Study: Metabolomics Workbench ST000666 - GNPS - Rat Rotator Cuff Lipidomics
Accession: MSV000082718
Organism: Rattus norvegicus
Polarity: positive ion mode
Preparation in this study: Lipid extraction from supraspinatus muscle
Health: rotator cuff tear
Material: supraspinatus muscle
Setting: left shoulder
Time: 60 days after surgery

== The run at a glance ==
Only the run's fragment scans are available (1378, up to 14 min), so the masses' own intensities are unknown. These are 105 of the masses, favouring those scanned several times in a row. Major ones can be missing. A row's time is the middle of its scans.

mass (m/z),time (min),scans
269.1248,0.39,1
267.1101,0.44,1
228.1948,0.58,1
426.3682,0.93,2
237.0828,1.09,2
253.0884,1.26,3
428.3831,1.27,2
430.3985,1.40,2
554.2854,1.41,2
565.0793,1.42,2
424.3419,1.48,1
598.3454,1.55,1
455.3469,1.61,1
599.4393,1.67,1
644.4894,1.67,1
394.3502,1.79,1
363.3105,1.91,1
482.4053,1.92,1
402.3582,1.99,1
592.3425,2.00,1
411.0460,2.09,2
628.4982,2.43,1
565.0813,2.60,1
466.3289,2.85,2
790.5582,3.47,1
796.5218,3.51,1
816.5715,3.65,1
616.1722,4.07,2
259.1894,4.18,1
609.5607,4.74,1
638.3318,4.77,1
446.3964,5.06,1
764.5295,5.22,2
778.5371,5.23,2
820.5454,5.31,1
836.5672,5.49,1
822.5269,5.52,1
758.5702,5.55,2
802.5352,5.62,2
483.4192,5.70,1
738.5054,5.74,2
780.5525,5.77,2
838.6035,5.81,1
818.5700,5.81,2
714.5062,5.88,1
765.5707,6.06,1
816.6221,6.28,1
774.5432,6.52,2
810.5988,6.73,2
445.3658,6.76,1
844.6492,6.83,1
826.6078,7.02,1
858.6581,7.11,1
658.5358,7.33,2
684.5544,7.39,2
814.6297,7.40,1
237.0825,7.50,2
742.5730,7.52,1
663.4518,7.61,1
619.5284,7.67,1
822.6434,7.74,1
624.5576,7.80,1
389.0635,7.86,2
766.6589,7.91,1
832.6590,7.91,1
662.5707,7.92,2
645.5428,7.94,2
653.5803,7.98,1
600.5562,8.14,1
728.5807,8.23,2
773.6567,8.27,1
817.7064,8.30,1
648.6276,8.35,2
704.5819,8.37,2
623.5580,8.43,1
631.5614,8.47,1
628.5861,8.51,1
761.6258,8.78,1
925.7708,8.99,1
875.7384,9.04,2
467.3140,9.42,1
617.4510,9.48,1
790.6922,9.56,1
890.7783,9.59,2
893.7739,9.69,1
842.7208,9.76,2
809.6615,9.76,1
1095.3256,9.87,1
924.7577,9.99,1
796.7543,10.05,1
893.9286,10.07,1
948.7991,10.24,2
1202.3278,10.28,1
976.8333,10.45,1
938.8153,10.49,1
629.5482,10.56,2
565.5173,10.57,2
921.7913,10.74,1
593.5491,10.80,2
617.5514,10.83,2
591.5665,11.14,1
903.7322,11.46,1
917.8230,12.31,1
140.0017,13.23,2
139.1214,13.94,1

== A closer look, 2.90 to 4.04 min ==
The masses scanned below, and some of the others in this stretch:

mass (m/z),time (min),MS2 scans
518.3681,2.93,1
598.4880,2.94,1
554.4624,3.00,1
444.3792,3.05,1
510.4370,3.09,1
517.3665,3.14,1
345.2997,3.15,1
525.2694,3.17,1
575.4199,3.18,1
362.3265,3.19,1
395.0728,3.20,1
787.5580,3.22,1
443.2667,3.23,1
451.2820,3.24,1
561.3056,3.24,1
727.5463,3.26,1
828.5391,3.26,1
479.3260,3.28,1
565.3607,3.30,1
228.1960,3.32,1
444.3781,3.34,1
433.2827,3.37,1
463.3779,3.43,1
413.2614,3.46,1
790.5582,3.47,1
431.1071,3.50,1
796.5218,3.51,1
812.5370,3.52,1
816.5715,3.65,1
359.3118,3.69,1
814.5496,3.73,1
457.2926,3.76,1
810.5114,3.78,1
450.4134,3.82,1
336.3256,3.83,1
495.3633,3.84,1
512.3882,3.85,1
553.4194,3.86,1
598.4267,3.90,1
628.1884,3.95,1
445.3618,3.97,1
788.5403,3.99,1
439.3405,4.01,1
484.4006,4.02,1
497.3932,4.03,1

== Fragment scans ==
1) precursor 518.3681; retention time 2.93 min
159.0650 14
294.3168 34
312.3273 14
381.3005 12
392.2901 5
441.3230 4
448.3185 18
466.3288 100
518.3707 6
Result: Ion formula probably C27H52NO8+. This scan alone may not settle the call.
Assigned peaks:
  m/z 518.3707 C27H52NO8+ precursor
  m/z 466.3288 C27H46O6+•
  m/z 448.3185 C27H44O5+•
  m/z 441.3230 C25H45O6+
  m/z 381.3005 C23H41O4+
  m/z 312.3273 C20H42NO+
  m/z 294.3168 C20H40N+
  m/z 159.0650 C7H11O4+

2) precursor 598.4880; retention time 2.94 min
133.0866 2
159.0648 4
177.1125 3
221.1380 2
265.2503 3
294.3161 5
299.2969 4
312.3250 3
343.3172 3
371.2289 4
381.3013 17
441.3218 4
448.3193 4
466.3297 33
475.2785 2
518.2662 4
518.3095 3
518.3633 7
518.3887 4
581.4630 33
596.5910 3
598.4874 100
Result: Neutral losses: NH3 to 581.4630. Fragments with one fitting formula: 133.0866 C6H13O3+.

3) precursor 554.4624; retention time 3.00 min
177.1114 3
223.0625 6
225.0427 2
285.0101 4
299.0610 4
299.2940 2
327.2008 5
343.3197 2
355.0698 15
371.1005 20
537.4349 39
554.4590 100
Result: Likely siloxane background ion.

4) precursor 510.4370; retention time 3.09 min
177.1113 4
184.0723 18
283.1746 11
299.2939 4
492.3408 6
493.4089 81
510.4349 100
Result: [M+NH4]+ of C27H56O7; a weak lead is CCCCCCCCCCCCCCCOCCOCCOCCOCCOCCOCCO or something close to it. Class: Organooxygen compounds.
Assigned peaks:
  m/z 510.4349 C27H60NO7+ precursor
  m/z 493.4089 C27H57O7+
  m/z 283.1746 C12H27O7+

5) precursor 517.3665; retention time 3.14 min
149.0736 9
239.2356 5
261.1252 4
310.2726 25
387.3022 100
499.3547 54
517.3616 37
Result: C27H53N2O5S+; most likely C27H52N2O5S as [M+H]+. No structure assigned.
Ranked candidates for C27H52N2O5S [M+H]+:
  CCCCCCCCCCCCCCCC(=O)SCCNC(=O)CCNC(=O)C(O)C(C)(C)CO (in silico) (0.17)
  not listed (0.83)
Assigned peaks:
  m/z 517.3616 C27H53N2O5S+ precursor
  m/z 499.3547 C27H51N2O4S+
  m/z 310.2726 C19H36NO2+
  m/z 239.2356 C16H31O+
  m/z 149.0736 C5H13N2OS+

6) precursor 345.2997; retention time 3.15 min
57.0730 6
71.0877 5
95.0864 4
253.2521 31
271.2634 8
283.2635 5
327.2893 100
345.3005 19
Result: The ion is C20H41O4+.
Assigned peaks:
  m/z 345.3005 C20H41O4+ precursor
  m/z 327.2893 C20H39O3+
  m/z 283.2635 C18H35O2+
  m/z 271.2634 C17H35O2+
  m/z 253.2521 C17H33O+
  m/z 95.0864 C7H11+

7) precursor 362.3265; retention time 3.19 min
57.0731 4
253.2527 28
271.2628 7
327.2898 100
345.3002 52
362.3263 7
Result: Likely the lipid MG 17:0 (C20H40O4, [M+NH4]+).
Assigned peaks:
  m/z 362.3263 C20H44NO4+ precursor
  m/z 345.3002 C20H41O4+
  m/z 327.2898 C20H39O3+
  m/z 271.2628 C17H35O2+
  m/z 253.2527 C17H33O+

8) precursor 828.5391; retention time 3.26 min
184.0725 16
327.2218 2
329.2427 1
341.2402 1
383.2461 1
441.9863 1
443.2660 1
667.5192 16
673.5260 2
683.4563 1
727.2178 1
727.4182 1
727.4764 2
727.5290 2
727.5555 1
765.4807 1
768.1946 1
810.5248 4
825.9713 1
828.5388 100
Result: Ion formula probably C44H79NO11P+.
Assigned peaks:
  m/z 828.5388 C44H79NO11P+ precursor
  m/z 810.5248 C44H77NO10P+
  m/z 727.5290 C41H76O8P+
  m/z 727.4182 C38H64O11P+
  m/z 683.4563 C41H63O8+
  m/z 443.2660 C23H39O8+
  m/z 184.0725 C5H15NO4P+

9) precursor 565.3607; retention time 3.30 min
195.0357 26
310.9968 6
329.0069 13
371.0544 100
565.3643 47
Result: Ion formula probably C29H54N2NaO5S+. Another ion of the same compound would help confirm this. Some main peaks are unassigned, so the spectrum may be mixed.

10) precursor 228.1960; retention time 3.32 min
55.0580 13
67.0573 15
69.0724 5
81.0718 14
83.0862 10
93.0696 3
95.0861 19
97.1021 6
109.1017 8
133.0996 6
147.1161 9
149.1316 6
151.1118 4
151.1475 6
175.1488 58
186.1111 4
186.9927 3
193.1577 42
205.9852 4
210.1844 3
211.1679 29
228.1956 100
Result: The ion is C13H26NO2+.
Assigned peaks:
  m/z 228.1956 C13H26NO2+ precursor
  m/z 210.1844 C13H24NO+
  m/z 193.1577 C13H21O+
  m/z 175.1488 C13H19+
  m/z 151.1475 C11H19+
  m/z 151.1118 C10H15O+
  m/z 149.1316 C11H17+
  m/z 147.1161 C11H15+
  m/z 109.1017 C8H13+
  m/z 97.1021 C7H13+
  m/z 95.0861 C7H11+
  m/z 93.0696 C7H9+
  m/z 83.0862 C6H11+

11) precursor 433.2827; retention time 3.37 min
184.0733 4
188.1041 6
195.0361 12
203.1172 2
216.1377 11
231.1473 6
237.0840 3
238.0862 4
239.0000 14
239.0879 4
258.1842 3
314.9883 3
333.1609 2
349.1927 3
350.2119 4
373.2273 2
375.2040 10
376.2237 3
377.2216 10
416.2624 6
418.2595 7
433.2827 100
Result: Ion formula probably C28H37N2O2+.

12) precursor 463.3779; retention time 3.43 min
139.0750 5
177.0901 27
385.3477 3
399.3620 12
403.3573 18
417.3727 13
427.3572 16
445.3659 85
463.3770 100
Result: C29H51O4+; most likely C29H50O4 as [M+H]+. No structure assigned.
Ranked candidates for C29H50O4 [M+H]+:
  CC1=C(C)C(=O)C2(CCC(C)(O)CCCC(C)CCCC(C)CCCC(C)C)OC2(C)C1=O (0.12)
  Alpha-Tocospiro A, CC(=O)C1(O)C(C)=C(C)C(=O)C12CCC(C)(CCCC(C)CCCC(C)CCCC(C)C)O2 (0.11)
  CC1=C(CCC(C)(O)CCCC(C)CCCC(C)CCCC(C)C)C(=O)C2(C)OC2(C)C1=O (0.11)
  CC(=O)C12OC(C)(CCCC(C)CCCC(C)CCCC(C)C)CCC1(O)C(=O)C(C)=C2C (0.05)
  CC1=C2CCC(C)(CCCC(C)CCCC(C)CCCC(C)C)OC23OC3(C)C(C)(O)C1=O (0.03)
  not listed (0.58)
Assigned peaks:
  m/z 463.3770 C29H51O4+ precursor
  m/z 445.3659 C29H49O3+
  m/z 427.3572 C29H47O2+
  m/z 417.3727 C28H49O2+
  m/z 403.3573 C27H47O2+
  m/z 399.3620 C28H47O+
  m/z 385.3477 C27H45O+
  m/z 177.0901 C11H13O2+
  m/z 139.0750 C8H11O2+

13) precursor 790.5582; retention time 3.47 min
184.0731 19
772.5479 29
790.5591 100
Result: Ion formula probably C42H81NO10P+. Class: Glycerophospholipids.
Assigned peaks:
  m/z 790.5591 C42H81NO10P+ precursor
  m/z 772.5479 C42H79NO9P+
  m/z 184.0731 C5H15NO4P+

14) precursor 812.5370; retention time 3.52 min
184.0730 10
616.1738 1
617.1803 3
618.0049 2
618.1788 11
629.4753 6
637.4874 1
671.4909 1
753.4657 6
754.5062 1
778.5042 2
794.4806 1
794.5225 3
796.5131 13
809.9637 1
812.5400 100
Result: Ion formula probably C42H80NNaO10P+. Another ion of the same compound would help confirm this.
Assigned peaks:
  m/z 812.5400 C42H80NNaO10P+ precursor
  m/z 796.5131 C41H76NNaO10P+
  m/z 753.4657 C39H71NaO10P+
  m/z 671.4909 C41H67O7+

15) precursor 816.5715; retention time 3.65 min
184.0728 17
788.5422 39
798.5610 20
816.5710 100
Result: Neutral losses: H2O to 798.5610, C2H4 to 788.5422.

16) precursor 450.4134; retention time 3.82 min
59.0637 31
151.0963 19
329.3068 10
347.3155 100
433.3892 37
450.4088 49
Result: Ion formula probably C25H56NO5+.
Assigned peaks:
  m/z 433.3892 C25H53O5+
  m/z 347.3155 C20H43O4+
  m/z 151.0963 C6H15O4+

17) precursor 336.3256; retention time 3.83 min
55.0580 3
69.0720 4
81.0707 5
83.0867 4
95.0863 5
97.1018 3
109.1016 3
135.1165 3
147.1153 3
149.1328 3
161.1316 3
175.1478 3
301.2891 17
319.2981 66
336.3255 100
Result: The ion is C22H42NO+.
Assigned peaks:
  m/z 336.3255 C22H42NO+ precursor
  m/z 319.2981 C22H39O+
  m/z 301.2891 C22H37+
  m/z 175.1478 C13H19+
  m/z 161.1316 C12H17+
  m/z 149.1328 C11H17+
  m/z 135.1165 C10H15+
  m/z 109.1016 C8H13+
  m/z 97.1018 C7H13+
  m/z 95.0863 C7H11+
  m/z 81.0707 C6H9+

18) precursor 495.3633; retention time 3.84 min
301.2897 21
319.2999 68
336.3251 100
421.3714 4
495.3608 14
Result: Formula candidates: C28H51N2O3S+, score 0.08.

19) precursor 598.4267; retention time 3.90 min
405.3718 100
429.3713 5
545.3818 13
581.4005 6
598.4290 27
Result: C33H60NO8+; most likely C33H56O8 as [M+NH4]+. No structure assigned.
Ranked candidates for C33H56O8 [M+NH4]+:
  CCCCCCCCCCCCCCCCCCCCCc1cc(O)cc(OC2OC(C(=O)O)C(O)C(O)C2O)c1 (in silico) (0.21)
  not listed (0.79)
Assigned peaks:
  m/z 598.4290 C33H60NO8+ precursor
  m/z 545.3818 C33H53O6+
  m/z 429.3713 C29H49O2+
  m/z 405.3718 C27H49O2+

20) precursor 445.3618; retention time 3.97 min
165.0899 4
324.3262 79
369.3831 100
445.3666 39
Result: Formula candidates: C24H49N2O5+, score 0.77. Top candidate: [M+H]+ of C24H48N2O5.

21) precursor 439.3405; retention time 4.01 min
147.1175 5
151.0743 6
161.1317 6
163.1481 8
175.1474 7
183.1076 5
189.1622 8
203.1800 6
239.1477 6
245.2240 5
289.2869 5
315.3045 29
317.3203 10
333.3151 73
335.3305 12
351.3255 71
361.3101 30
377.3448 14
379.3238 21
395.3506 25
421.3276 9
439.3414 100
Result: The ion is C26H47O5+.
Assigned peaks:
  m/z 439.3414 C26H47O5+ precursor
  m/z 395.3506 C25H47O3+
  m/z 361.3101 C24H41O2+
  m/z 351.3255 C23H43O2+
  m/z 335.3305 C23H43O+
  m/z 333.3151 C23H41O+
  m/z 317.3203 C23H41+
  m/z 315.3045 C23H39+
  m/z 203.1800 C15H23+
  m/z 175.1474 C13H19+
  m/z 163.1481 C12H19+
  m/z 161.1317 C12H17+
  m/z 147.1175 C11H15+

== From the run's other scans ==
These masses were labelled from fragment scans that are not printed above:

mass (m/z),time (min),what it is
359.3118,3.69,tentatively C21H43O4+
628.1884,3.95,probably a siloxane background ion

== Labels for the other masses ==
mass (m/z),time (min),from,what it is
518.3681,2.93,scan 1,tentatively C27H52NO8+
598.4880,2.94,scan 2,unknown
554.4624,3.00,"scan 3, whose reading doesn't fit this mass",unknown
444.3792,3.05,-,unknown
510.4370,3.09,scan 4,"tentatively CCCCCCCCCCCCCCCOCCOCCOCCOCCOCCOCCO or an isomer, C27H56O7 [M+NH4]+, usually a lab contaminant"
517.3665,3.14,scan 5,probably C27H52N2O5S [M+H]+
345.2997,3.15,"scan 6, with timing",probably [M+H]+ of the molecule that gives 362.3265 (likely MG 17:0)
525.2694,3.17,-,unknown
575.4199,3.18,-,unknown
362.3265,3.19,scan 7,"likely MG 17:0, C20H40O4 [M+NH4]+"
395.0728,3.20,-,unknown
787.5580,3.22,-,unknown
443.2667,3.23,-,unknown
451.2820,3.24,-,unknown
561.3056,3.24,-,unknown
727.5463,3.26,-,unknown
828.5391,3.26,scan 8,tentatively C44H79NO11P+
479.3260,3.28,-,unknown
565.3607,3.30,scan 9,tentatively C29H54N2NaO5S+ (the spectrum may be mixed)
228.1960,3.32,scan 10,C13H26NO2+
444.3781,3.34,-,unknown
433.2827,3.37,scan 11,tentatively C28H37N2O2+
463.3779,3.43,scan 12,probably C29H50O4 [M+H]+
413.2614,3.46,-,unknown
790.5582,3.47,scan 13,tentatively C42H81NO10P+
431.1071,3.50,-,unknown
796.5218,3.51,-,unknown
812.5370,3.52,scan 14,tentatively C42H80NNaO10P+
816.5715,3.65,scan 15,unknown
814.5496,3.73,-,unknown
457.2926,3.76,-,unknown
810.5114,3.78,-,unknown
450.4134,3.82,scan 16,tentatively C25H56NO5+
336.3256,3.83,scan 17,C22H42NO+
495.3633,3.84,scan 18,unknown
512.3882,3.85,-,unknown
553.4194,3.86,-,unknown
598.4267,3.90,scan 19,probably C33H56O8 [M+NH4]+
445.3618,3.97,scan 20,unknown
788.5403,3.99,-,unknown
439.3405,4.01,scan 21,C26H47O5+
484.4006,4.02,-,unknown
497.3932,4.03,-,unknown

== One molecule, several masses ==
- At 3.19 min, 2 masses probably come from one molecule, likely MG 17:0 (C20H40O4): 362.3265 [M+NH4]+ and 345.2997 [M+H]+.